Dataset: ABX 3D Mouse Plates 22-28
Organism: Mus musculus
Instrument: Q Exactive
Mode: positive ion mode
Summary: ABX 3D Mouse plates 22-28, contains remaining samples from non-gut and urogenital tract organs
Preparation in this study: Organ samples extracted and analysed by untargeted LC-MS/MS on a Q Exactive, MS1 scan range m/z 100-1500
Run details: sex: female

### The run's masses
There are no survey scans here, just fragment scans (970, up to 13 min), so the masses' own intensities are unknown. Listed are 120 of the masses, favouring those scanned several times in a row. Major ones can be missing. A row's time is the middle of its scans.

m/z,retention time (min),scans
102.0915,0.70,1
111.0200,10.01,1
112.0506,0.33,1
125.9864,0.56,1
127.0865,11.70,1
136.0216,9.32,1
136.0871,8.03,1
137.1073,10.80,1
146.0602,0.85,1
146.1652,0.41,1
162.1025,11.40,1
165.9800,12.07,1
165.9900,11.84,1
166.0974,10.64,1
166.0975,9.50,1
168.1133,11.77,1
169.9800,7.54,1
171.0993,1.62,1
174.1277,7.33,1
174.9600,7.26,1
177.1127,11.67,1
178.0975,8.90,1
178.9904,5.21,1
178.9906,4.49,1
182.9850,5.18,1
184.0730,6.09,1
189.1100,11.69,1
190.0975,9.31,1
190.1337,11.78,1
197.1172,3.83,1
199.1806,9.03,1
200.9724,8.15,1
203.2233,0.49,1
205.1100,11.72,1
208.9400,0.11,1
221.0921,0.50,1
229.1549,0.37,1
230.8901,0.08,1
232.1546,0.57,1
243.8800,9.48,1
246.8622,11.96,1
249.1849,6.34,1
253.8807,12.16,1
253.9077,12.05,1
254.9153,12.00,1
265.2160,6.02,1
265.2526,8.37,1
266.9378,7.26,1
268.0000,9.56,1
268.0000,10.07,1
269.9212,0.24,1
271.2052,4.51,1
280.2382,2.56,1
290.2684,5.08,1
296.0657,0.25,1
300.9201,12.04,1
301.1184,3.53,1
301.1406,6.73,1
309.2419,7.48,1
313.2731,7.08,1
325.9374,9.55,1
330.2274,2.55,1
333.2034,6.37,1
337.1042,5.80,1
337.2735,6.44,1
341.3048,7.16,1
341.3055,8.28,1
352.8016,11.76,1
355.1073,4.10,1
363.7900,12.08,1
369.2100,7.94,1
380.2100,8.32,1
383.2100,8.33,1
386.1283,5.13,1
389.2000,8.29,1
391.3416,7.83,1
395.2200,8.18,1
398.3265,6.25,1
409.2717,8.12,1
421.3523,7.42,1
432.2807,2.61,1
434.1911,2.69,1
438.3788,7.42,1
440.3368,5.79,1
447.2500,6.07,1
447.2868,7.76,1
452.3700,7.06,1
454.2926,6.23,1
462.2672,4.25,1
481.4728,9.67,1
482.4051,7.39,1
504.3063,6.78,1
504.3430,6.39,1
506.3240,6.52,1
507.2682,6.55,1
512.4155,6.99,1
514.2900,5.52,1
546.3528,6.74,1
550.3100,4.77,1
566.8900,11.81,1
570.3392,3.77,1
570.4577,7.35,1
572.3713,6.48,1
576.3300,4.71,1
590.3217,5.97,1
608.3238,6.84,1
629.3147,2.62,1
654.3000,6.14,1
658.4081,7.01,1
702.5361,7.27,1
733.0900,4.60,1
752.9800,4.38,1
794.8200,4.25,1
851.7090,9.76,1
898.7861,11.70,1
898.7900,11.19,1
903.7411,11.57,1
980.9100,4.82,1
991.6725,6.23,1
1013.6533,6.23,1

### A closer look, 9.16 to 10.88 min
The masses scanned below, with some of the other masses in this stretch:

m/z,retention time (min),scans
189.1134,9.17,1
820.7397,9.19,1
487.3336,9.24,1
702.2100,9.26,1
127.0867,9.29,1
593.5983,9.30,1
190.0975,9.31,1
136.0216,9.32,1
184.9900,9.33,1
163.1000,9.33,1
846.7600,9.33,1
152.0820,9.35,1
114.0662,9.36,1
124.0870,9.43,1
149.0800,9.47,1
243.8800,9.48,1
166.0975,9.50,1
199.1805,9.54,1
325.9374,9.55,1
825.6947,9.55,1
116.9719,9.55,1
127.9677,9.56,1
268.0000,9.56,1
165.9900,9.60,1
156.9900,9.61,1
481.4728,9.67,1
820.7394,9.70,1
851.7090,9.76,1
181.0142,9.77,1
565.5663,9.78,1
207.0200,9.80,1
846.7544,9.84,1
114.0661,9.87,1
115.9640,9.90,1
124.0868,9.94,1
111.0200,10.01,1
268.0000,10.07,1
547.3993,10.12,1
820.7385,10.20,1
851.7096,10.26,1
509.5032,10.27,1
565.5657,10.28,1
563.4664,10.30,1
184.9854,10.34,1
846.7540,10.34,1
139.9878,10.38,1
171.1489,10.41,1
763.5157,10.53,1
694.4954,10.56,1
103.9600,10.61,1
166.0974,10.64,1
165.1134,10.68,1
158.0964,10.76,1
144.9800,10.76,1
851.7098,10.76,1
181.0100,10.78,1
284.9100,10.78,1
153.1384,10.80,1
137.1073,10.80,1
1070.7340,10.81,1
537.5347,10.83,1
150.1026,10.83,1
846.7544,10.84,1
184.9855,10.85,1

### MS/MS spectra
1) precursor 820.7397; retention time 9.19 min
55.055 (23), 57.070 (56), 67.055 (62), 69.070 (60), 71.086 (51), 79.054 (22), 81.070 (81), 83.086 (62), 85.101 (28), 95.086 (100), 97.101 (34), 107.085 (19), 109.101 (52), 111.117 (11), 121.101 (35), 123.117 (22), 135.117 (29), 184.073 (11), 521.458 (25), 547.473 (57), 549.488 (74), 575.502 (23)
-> triacylglycerol; TG 48:2; C51H94O6; [M+NH4]+. Sum composition; the individual chains are not resolved.

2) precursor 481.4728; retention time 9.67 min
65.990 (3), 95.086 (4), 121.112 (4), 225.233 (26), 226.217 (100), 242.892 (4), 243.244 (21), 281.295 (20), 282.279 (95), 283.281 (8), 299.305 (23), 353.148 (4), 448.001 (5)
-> Assigned product ions: 282.279 C18H36NO+, 226.217 C14H28NO+. Likely formula C30H60N2O2 ([M+H]+, ion C30H61N2O2+).
Candidates for C30H60N2O2 [M+H]+, with the chance of each: CCCCCCCCCCCCCCCC(=O)NCCNC(=O)CCCCCCCCCCC (in silico), p=0.18 | not listed, p=0.82

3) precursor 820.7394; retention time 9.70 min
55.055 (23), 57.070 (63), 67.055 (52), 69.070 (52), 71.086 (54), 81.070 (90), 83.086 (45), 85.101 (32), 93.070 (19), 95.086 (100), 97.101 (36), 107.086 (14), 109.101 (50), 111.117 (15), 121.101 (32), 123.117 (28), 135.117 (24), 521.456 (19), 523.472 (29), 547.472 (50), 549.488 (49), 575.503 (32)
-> Peaks explained: 95.086 C7H11+, 81.070 C6H9+, 57.070 C4H9+. [M+NH4]+ of TG 48:2, C51H94O6 (rule-based lipid annotation). Only the total of carbons and double bonds is known.

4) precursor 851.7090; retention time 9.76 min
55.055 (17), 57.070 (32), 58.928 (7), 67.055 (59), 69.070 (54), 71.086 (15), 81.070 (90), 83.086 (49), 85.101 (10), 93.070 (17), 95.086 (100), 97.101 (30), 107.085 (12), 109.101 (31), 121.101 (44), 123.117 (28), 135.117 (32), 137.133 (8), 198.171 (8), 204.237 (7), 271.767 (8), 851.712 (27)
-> Likely formula C53H96O6 ([M+Na]+, ion C53H96NaO6+). Likely class: Glycerolipids.

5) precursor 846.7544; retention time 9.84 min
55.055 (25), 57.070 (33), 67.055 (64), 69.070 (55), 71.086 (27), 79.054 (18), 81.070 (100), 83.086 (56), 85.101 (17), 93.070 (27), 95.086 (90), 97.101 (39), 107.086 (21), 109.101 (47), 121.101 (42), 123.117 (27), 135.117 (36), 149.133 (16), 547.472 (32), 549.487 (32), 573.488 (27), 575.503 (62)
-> Elutes with scan 4, and together they fit one molecule, C53H96O6, as [M+Na]+ there and [M+NH4]+ here. triacylglycerol; TG 50:3; C53H96O6; [M+NH4]+.

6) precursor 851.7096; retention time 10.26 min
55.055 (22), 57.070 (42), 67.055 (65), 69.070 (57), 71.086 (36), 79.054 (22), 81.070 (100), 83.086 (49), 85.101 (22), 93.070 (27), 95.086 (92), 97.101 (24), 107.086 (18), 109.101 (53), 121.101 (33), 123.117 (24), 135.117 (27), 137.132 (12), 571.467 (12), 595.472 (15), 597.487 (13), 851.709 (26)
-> Likely formula C53H96O6 ([M+Na]+, ion C53H96NaO6+).

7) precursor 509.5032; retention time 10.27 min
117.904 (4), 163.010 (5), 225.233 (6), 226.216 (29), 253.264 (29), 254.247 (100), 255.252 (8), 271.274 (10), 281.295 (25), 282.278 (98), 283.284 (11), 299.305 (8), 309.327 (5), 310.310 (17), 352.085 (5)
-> Likely formula C32H64N2O2 ([M+H]+, ion C32H65N2O2+). Likely class: Fatty Acyls.
Candidates for C32H64N2O2 [M+H]+, with the chance of each: N-[2-(tetradecanoylamino)ethyl]hexadecanamide, CCCCCCCCCCCCCCCC(=O)NCCNC(=O)CCCCCCCCCCCCC, p=0.50 | not listed, p=0.50

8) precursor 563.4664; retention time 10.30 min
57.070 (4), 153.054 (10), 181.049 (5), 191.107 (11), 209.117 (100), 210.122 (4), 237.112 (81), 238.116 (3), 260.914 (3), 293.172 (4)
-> Peaks explained: 237.112 C13H17O4+, 209.117 C12H17O3+, 191.107 C12H15O2+, 153.054 C8H9O3+. Composition C35H63O5+; not identified further.

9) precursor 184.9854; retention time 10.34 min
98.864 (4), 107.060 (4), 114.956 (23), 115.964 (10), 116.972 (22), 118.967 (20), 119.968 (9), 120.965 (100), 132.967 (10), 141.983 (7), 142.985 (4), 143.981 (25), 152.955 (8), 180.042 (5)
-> Likely inorganic or metal-containing ion.

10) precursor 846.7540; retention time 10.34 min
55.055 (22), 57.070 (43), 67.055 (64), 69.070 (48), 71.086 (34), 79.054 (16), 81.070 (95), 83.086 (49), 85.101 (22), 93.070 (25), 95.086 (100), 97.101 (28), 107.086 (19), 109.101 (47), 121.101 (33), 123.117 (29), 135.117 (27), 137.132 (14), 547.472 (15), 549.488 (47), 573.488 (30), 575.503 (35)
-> Appears at about the same time as scan 6, and together they fit one molecule, C53H96O6, as [M+Na]+ there and [M+NH4]+ here. Lipid: TG 50:3 (C53H96O6, [M+NH4]+). Sum composition; the individual chains are not resolved.

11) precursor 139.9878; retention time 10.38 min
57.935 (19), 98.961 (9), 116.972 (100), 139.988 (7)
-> Likely inorganic or metal-containing ion.

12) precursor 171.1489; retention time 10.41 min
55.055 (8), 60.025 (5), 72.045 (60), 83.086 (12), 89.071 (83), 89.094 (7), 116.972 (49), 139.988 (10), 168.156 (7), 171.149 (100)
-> Tentatively 3-Cyclohexyl-1,1-dimethylurea, CN(C)C(=O)NC1CCCCC1 (C9H18N2O, [M+H]+).
Candidates for C9H18N2O [M+H]+, with the chance of each: 3-Cyclohexyl-1,1-dimethylurea, CN(C)C(=O)NC1CCCCC1, p=0.57 | not listed, p=0.43

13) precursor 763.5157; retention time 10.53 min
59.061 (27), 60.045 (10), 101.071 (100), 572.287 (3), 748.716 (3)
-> Low-mass fragments fit 101.071 C4H9N2O+, 60.045 C2H6NO+, 59.061 C2H7N2+.

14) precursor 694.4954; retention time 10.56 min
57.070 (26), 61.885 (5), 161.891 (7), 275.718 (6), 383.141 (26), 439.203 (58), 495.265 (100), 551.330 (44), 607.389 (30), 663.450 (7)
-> Low-mass fragments fit 57.070 C4H9+. Ranked ion formulas (unconfirmed): C43H69NO4P+ 0.20.

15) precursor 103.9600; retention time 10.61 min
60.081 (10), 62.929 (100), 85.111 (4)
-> Likely inorganic or metal-containing ion. A better scan would help confirm this.

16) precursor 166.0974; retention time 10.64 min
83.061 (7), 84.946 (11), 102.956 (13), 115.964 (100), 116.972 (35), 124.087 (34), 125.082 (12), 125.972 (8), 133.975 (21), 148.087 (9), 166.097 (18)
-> Mass differences fit C2H2O to 124.087. Composition C8H12N3O+; not identified further. A better scan would help confirm this. Much of the strong signal is not assigned to this ion.

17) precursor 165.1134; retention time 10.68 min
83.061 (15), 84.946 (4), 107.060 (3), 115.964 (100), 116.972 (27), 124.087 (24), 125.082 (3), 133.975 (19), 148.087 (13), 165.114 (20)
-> Mass differences fit NH3 to 148.087. Best ion formula, uncertain: C8H13N4+. A better scan would help confirm this. Much of the strong signal is not assigned to this ion.

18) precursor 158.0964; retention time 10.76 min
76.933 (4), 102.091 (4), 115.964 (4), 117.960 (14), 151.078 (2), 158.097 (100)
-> Likely inorganic or metal-containing ion. A better scan would help confirm this.

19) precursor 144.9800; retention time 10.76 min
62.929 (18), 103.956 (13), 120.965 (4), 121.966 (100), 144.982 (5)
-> Likely inorganic or metal-containing ion. A better scan would help confirm this.

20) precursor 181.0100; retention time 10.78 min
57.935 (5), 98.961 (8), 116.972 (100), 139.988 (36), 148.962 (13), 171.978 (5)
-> Likely inorganic or metal-containing ion.

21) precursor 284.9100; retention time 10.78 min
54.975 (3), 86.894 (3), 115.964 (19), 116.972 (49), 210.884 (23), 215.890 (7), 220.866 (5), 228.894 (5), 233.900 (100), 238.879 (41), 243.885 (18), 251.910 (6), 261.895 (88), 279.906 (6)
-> Likely inorganic or metal-containing ion.

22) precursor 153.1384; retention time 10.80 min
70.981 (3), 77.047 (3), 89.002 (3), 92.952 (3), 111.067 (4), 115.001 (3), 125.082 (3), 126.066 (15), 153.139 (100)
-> Best ion formula, uncertain: C9H17N2+. A better scan would help confirm this.

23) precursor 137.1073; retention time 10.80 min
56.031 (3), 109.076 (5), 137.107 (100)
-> Mass differences fit C2H4 to 109.076. Likely formula C8H12N2 ([M+H]+, ion C8H13N2+). A better scan would help confirm this.
Candidates for C8H12N2 [M+H]+, with the chance of each: 2-cyclobutyl-1-methylimidazole, Cn1ccnc1C1CCC1, p=0.20 | 2-Methyl-5-propylpyrazine, CCCc1cnc(C)cn1, p=0.09 | 5-cyclobutyl-1-methylpyrazole, Cn1nccc1C1CCC1, p=0.03 | not listed, p=0.68

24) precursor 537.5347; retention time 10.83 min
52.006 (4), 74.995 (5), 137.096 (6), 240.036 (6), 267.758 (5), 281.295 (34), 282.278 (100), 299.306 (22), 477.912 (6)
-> Fragment formulas: 299.306 C18H39N2O+, 282.278 C18H36NO+, 281.295 C18H37N2+. [M+H]+ of C34H68N2O2; probably N-[2-(hexadecanoylamino)ethyl]hexadecanamide, CCCCCCCCCCCCCCCC(=O)NCCNC(=O)CCCCCCCCCCCCCCC or a near isomer. Likely class: Fatty Acyls.

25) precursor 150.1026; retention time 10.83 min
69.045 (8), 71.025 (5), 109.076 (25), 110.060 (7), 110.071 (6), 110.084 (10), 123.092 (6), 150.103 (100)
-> Composition C8H12N3+; not identified further.

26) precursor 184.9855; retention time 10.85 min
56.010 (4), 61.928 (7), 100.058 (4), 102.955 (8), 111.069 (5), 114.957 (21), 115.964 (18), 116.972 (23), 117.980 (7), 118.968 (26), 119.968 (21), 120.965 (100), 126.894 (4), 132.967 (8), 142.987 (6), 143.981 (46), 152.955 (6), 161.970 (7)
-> Likely inorganic or metal-containing ion.

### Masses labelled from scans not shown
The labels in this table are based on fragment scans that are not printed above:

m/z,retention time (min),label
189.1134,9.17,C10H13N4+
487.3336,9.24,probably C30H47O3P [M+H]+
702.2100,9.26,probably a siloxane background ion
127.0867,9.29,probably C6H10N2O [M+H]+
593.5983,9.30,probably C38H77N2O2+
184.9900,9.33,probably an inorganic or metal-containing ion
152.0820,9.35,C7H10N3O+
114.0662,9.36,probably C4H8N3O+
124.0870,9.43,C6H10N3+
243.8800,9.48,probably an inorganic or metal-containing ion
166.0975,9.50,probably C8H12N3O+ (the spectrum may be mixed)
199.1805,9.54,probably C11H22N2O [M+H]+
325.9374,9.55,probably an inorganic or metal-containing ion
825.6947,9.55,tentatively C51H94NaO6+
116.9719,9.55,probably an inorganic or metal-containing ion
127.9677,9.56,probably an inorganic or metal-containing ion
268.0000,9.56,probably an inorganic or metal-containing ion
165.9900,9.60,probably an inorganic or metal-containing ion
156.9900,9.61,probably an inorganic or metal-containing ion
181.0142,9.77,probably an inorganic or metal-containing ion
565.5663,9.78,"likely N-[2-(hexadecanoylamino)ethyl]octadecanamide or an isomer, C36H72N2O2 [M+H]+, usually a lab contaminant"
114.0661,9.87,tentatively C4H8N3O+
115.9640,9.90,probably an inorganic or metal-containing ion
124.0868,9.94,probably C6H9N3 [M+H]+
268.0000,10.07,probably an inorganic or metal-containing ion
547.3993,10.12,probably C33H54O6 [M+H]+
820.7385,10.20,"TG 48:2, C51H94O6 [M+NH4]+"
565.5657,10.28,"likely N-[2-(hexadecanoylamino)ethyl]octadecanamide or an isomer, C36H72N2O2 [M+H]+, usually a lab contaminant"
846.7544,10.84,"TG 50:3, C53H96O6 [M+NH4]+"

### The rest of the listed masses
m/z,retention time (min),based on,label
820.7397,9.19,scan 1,"TG 48:2, C51H94O6 [M+NH4]+"
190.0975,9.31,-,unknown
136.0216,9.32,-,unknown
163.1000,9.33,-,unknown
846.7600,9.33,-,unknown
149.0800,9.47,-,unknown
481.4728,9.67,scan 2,probably C30H60N2O2 [M+H]+
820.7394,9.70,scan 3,"TG 48:2, C51H94O6 [M+NH4]+"
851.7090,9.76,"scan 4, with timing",probably [M+Na]+ of the molecule that gives 846.7544 (TG 50:3)
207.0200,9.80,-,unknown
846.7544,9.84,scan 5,"TG 50:3, C53H96O6 [M+NH4]+"
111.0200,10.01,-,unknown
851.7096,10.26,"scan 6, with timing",probably [M+Na]+ of the molecule that gives 846.7540 (TG 50:3)
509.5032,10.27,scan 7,probably C32H64N2O2 [M+H]+
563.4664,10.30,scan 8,C35H63O5+
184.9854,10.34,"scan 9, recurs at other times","probably an inorganic or metal-containing ion (perhaps background, or a peak's tail)"
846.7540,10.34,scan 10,"TG 50:3, C53H96O6 [M+NH4]+"
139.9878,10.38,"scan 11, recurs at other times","probably an inorganic or metal-containing ion (perhaps background, or a peak's tail)"
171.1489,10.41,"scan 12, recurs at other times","tentatively 3-Cyclohexyl-1,1-dimethylurea, C9H18N2O [M+H]+ (perhaps background, or a peak's tail)"
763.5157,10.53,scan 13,unknown
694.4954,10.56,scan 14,unknown
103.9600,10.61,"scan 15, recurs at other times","probably an inorganic or metal-containing ion (perhaps background, or a peak's tail)"
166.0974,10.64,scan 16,probably C8H12N3O+ (the spectrum may be mixed)
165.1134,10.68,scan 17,tentatively C8H13N4+ (the spectrum may be mixed)
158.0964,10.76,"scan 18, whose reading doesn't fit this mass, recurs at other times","unknown (perhaps background, or a peak's tail)"
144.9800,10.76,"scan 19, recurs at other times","probably an inorganic or metal-containing ion (perhaps background, or a peak's tail)"
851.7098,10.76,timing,probably [M+Na]+ of the molecule that gives 846.7544 (TG 50:3)
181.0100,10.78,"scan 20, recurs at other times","probably an inorganic or metal-containing ion (perhaps background, or a peak's tail)"
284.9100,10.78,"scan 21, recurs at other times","probably an inorganic or metal-containing ion (perhaps background, or a peak's tail)"
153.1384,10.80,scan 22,tentatively C9H17N2+
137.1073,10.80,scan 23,probably C8H12N2 [M+H]+
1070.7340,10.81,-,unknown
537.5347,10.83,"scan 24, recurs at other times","likely N-[2-(hexadecanoylamino)ethyl]hexadecanamide or an isomer, C34H68N2O2 [M+H]+, usually a lab contaminant (perhaps background, or a peak's tail)"
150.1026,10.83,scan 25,C8H12N3+
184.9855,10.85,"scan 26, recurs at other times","probably an inorganic or metal-containing ion (perhaps background, or a peak's tail)"

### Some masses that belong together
- At 9.84 min, 2 masses probably come from one molecule, TG 50:3 (C53H96O6): 846.7544 [M+NH4]+ and 851.7090 [M+Na]+.
- At 10.34 min, 2 masses probably come from one molecule, TG 50:3 (C53H96O6): 846.7540 [M+NH4]+ and 851.7096 [M+Na]+.
- At 10.84 min, 2 masses probably come from one molecule, TG 50:3 (C53H96O6): 846.7544 [M+NH4]+ and 851.7098 [M+Na]+.